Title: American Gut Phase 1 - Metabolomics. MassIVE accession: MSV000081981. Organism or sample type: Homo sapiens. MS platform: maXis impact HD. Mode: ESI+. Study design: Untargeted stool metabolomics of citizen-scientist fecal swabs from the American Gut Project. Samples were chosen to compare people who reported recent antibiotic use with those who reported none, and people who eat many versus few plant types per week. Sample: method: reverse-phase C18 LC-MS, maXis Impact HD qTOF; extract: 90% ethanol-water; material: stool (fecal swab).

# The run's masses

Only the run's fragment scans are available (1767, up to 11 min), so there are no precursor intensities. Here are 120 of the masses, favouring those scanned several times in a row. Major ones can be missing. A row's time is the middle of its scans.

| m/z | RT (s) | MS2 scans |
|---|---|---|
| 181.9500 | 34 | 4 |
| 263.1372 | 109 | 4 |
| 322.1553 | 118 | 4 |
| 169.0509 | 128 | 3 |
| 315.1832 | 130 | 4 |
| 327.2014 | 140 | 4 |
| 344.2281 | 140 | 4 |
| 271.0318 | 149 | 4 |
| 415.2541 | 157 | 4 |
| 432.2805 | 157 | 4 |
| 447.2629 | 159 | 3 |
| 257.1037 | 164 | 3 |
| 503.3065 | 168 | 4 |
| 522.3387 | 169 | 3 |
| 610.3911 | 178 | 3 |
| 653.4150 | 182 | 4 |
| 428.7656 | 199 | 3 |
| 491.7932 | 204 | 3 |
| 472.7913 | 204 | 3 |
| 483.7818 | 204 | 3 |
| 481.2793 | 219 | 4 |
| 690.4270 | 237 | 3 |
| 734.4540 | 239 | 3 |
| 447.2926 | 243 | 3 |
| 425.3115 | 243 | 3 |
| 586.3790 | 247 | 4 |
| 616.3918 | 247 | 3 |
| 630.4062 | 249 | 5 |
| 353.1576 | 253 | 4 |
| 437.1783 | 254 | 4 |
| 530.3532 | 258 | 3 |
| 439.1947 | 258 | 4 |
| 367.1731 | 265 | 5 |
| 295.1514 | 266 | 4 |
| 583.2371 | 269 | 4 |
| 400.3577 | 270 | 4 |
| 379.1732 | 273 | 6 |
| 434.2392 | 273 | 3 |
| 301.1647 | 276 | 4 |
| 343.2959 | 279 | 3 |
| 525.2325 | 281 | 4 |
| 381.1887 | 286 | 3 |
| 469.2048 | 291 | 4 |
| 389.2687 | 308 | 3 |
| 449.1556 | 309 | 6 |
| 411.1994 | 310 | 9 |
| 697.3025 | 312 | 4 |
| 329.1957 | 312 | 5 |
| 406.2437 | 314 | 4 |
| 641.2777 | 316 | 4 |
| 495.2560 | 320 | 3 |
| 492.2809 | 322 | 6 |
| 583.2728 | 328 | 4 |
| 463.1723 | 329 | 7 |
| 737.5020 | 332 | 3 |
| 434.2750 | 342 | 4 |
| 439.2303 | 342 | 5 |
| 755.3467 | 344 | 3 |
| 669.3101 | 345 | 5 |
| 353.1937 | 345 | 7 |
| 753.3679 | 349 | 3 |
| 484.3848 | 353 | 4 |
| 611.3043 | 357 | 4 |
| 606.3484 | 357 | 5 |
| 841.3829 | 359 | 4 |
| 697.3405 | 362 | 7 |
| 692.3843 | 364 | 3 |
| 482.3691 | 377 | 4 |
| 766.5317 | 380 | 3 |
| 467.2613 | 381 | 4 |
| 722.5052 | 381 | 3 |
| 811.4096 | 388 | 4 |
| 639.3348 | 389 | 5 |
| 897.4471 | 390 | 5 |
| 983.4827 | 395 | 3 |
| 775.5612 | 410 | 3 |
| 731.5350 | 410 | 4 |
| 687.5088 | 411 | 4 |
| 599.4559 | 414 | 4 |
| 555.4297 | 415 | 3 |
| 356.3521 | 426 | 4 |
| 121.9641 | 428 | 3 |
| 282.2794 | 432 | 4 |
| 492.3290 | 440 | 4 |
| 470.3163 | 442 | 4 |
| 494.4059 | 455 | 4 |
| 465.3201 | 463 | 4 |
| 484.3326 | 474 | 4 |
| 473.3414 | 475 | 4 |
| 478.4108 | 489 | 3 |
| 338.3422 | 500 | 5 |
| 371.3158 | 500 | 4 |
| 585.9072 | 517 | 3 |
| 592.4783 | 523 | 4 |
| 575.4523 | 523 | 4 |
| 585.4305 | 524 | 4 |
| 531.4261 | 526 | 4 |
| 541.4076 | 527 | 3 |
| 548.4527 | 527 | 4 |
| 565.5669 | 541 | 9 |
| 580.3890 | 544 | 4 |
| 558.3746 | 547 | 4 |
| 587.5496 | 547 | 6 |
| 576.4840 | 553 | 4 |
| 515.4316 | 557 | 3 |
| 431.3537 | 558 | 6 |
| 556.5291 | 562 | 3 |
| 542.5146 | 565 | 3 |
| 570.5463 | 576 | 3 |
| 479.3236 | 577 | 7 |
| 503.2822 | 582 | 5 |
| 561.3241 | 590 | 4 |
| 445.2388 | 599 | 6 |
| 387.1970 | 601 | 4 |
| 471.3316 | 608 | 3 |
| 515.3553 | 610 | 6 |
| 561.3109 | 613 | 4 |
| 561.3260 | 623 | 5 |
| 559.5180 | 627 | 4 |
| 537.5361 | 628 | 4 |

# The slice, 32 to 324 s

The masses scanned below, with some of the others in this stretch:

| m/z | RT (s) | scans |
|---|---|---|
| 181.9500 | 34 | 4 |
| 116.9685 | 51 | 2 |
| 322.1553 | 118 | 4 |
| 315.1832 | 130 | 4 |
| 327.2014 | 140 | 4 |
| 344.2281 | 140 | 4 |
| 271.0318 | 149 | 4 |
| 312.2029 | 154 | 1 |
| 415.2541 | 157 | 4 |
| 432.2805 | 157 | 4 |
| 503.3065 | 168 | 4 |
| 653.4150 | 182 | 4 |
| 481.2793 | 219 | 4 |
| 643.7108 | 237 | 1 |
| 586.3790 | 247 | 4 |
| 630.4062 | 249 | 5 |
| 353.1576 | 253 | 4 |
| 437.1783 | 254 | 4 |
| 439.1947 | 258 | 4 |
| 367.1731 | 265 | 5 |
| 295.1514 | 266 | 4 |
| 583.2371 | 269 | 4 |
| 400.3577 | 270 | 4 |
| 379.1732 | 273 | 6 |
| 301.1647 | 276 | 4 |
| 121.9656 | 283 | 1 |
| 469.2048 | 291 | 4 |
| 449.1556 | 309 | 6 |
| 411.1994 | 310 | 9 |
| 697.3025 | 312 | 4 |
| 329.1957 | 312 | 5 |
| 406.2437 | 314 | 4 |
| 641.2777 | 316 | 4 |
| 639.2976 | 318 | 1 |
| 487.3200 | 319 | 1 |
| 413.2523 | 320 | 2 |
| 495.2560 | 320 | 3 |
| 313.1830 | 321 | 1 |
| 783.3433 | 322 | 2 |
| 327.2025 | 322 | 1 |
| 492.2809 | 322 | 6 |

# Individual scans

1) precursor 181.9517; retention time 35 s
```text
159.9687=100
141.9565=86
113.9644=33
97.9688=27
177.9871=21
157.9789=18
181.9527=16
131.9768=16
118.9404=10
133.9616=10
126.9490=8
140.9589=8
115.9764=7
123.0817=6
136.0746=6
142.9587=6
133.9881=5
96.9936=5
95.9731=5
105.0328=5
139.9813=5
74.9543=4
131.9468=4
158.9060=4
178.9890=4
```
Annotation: Likely inorganic or metal-containing ion.

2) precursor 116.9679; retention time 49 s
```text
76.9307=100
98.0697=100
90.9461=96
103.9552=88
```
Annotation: Likely inorganic or metal-containing ion.

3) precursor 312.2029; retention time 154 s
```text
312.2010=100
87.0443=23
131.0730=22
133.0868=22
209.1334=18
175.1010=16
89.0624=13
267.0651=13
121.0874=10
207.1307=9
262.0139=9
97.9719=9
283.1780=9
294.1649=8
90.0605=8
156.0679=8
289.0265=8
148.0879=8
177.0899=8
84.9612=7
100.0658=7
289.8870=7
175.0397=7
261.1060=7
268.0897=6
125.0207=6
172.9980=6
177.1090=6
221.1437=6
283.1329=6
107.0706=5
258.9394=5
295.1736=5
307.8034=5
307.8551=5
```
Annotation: Ion formula probably C13H30NO7+. This scan alone may not settle the call.

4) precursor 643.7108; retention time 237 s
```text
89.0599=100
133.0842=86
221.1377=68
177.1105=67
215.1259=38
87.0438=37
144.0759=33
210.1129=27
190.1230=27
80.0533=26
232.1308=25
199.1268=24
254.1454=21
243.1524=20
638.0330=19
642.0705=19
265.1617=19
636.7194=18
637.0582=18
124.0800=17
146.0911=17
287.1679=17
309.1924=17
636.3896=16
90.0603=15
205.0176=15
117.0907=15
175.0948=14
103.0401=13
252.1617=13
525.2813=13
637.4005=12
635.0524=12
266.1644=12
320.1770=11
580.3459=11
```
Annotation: Small ions: 146.0911 C5H12N3O2+, 144.0759 C5H10N3O2+, 89.0599 C4H9O2+, 87.0438 C4H7O2+. Often a marker: 89.0599 (polyethylene glycol unit); isomers are possible. Formula: undetermined. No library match.

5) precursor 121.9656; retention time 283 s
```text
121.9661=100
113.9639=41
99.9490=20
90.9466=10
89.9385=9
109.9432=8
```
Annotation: Likely inorganic or metal-containing ion.

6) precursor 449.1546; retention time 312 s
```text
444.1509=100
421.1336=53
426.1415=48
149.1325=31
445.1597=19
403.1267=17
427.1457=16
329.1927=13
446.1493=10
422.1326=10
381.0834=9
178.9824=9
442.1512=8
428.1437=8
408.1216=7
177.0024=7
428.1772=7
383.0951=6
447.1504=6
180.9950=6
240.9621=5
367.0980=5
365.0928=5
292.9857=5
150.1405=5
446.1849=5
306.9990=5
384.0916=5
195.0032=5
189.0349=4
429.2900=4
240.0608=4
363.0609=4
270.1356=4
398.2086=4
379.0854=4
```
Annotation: Ion formula probably C19H31KNaO8+. Another ion of the same compound would help confirm this. Some main peaks are unassigned, so the spectrum may be mixed.

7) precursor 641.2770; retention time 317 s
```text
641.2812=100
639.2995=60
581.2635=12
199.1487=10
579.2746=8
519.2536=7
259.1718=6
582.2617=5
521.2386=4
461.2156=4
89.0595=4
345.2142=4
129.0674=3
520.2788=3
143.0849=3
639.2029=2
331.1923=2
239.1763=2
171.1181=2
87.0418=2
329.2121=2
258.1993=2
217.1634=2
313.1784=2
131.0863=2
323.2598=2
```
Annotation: Ion formula probably C29H46NaO14+. This scan alone may not settle the call.

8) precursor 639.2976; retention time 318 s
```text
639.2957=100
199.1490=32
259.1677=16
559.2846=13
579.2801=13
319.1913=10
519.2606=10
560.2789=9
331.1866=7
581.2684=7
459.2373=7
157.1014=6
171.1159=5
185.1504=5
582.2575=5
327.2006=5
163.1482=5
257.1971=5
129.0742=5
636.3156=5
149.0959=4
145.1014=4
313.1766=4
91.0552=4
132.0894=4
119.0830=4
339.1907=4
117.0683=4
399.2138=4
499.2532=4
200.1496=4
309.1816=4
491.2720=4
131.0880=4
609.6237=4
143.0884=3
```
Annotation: Ion formula probably C30H48NaO13+. This scan alone may not settle the call.
Peak assignments:
  m/z 145.1014 C11H13+
  m/z 149.0959 C10H13O+
  m/z 157.1014 C12H13+
  m/z 163.1482 C12H19+
  m/z 171.1159 C13H15+
  m/z 199.1490 C15H19+
  m/z 309.1816 C19H26NaO2+
  m/z 313.1766 C18H26NaO3+
  m/z 319.1913 C19H27O4+
  m/z 327.2006 C14H31O8+
  m/z 331.1866 C18H28NaO4+
  m/z 339.1907 C20H28NaO3+
  m/z 399.2138 C22H32NaO5+
  m/z 519.2606 C28H39O9+
  m/z 559.2846 C29H44NaO9+ loss of CH4O4
  m/z 639.2957 C30H48NaO13+ precursor

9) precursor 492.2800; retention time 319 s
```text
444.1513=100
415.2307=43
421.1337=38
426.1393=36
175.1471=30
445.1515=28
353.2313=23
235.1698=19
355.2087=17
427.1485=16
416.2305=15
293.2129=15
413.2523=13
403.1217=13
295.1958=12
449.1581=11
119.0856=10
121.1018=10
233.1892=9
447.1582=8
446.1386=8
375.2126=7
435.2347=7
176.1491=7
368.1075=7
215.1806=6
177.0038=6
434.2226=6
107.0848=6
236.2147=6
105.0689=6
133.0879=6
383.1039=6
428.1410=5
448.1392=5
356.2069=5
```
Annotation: The ion is C23H42NO10+. This scan alone may not settle the call. Some main peaks are unassigned, so the spectrum may be mixed.

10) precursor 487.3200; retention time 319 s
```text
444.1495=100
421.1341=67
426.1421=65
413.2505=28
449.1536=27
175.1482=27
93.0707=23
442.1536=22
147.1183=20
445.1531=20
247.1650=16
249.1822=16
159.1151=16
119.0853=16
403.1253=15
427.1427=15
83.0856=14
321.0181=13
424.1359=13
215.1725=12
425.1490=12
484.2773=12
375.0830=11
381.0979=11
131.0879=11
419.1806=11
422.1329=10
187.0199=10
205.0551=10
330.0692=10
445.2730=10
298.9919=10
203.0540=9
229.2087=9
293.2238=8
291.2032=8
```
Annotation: Small ions: 119.0853 C9H11+, 83.0856 C6H11+. Formula: undetermined. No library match.

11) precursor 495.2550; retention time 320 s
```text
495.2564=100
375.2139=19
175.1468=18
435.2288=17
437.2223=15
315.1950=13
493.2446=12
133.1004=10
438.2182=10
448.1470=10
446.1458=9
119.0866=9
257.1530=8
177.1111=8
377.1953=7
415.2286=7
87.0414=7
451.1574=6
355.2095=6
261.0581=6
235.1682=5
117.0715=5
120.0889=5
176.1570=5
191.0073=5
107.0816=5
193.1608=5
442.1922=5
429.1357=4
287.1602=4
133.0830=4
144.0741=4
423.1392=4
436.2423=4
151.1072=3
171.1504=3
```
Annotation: Ion formula probably C24H40NaO9+. This scan alone may not settle the call.

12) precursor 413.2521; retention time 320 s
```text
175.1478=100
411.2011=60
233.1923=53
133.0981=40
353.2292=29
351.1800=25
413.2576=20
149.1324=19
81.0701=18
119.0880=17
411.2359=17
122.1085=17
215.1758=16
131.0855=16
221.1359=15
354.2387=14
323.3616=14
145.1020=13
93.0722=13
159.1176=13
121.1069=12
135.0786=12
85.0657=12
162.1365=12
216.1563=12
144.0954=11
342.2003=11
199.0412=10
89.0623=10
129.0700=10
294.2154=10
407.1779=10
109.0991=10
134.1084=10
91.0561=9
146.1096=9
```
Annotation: The ion is C22H37O7+.

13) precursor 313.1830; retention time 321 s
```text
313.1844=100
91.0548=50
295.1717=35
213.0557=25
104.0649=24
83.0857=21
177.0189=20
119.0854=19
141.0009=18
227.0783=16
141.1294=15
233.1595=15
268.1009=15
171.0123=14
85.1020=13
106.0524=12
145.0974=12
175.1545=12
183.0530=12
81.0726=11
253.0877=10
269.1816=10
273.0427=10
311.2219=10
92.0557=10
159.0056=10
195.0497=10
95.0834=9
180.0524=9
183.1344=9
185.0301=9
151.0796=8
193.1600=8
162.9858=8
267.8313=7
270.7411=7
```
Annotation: Ion formula probably C17H29O3S+.

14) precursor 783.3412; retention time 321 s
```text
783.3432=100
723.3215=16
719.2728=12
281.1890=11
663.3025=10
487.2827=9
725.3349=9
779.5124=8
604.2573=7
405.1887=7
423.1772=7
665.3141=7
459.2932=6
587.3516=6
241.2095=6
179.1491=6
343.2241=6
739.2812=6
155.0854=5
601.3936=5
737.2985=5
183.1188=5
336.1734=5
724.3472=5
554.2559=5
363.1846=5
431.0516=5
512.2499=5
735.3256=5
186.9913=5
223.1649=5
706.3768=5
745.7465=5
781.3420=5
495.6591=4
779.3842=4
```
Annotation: Ion formula probably C36H56NaO17+. This scan alone may not settle the call.
Peak assignments:
  m/z 155.0854 C12H11+
  m/z 281.1890 C20H25O+
  m/z 336.1734 C22H24O3+•
  m/z 587.3516 C32H52NaO8+
  m/z 663.3025 C34H47O13+
  m/z 737.2985 C34H50NaO16+ loss of C2H6O
  m/z 739.2812 C33H48NaO17+ loss of C3H8
  m/z 783.3432 C36H56NaO17+ precursor

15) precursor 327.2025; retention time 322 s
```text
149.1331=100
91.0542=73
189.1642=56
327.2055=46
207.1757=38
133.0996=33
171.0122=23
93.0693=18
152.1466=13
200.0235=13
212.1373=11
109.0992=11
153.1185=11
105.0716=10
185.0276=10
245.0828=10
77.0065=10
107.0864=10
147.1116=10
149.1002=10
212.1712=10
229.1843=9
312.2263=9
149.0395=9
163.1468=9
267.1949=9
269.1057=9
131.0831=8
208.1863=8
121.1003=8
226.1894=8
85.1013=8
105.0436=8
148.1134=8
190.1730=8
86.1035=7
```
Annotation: Small ions: 147.1116 C6H15N2O2+, 121.1003 C9H13+, 93.0693 C7H9+, 91.0542 C7H7+, 85.1013 C6H13+. Often a marker: 91.0542 (benzyl or tropylium); isomers are possible. Formula: undetermined. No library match.

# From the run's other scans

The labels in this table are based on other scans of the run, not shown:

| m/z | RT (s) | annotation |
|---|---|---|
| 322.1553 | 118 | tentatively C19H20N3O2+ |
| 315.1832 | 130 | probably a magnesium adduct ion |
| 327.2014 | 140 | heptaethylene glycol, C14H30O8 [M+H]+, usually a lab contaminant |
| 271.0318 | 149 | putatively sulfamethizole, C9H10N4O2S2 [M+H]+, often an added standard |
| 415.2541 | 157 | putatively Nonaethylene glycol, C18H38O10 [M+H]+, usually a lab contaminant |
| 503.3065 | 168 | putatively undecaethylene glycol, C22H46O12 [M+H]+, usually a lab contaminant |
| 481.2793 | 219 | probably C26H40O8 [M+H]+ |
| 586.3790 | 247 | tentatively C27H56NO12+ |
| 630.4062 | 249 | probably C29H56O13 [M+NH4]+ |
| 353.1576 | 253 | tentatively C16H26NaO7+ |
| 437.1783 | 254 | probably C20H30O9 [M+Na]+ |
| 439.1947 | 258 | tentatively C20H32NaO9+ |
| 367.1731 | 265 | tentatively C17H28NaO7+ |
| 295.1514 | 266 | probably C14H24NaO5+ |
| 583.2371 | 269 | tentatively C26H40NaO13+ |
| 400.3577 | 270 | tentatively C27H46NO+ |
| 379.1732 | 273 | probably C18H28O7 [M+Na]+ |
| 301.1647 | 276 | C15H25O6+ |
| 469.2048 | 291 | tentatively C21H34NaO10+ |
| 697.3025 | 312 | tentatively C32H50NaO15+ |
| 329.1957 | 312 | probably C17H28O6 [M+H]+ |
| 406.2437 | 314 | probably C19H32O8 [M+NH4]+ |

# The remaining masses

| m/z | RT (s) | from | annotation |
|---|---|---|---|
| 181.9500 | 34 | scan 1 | probably an inorganic or metal-containing ion |
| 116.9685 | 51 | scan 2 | probably an inorganic or metal-containing ion |
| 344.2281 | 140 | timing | probably [M+NH4]+ of the molecule that gives 327.2014 (heptaethylene glycol), usually a lab contaminant |
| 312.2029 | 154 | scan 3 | tentatively C13H30NO7+ |
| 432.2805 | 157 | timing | probably [M+NH4]+ of the molecule that gives 415.2541 (putatively Nonaethylene glycol), usually a lab contaminant |
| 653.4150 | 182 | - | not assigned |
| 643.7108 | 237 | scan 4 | not assigned |
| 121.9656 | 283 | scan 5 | probably an inorganic or metal-containing ion |
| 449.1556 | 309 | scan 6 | tentatively C19H31KNaO8+ (the spectrum may be mixed) |
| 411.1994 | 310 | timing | probably [M+Na]+ of the molecule that gives 406.2437 (C19H32O8) |
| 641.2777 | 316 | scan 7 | tentatively C29H46NaO14+ |
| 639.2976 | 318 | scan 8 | tentatively C30H48NaO13+ |
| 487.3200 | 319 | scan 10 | not assigned |
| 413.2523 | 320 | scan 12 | probably C22H37O7+ |
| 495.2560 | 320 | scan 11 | tentatively C24H40NaO9+ |
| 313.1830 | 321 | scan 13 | tentatively C17H29O3S+ |
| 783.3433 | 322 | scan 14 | tentatively C36H56NaO17+ |
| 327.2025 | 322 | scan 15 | not assigned |
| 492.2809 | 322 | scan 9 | probably C23H42NO10+ (the spectrum may be mixed) |

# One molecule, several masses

- At 140 s, 2 masses probably come from one molecule, heptaethylene glycol (C14H30O8), usually a lab contaminant: 327.2014 [M+H]+ and 344.2281 [M+NH4]+.
- At 157 s, 2 masses probably come from one molecule, putatively Nonaethylene glycol (C18H38O10), usually a lab contaminant: 415.2541 [M+H]+ and 432.2805 [M+NH4]+.
- At 314 s, 2 masses probably come from one molecule, C19H32O8: 406.2437 [M+NH4]+ and 411.1994 [M+Na]+.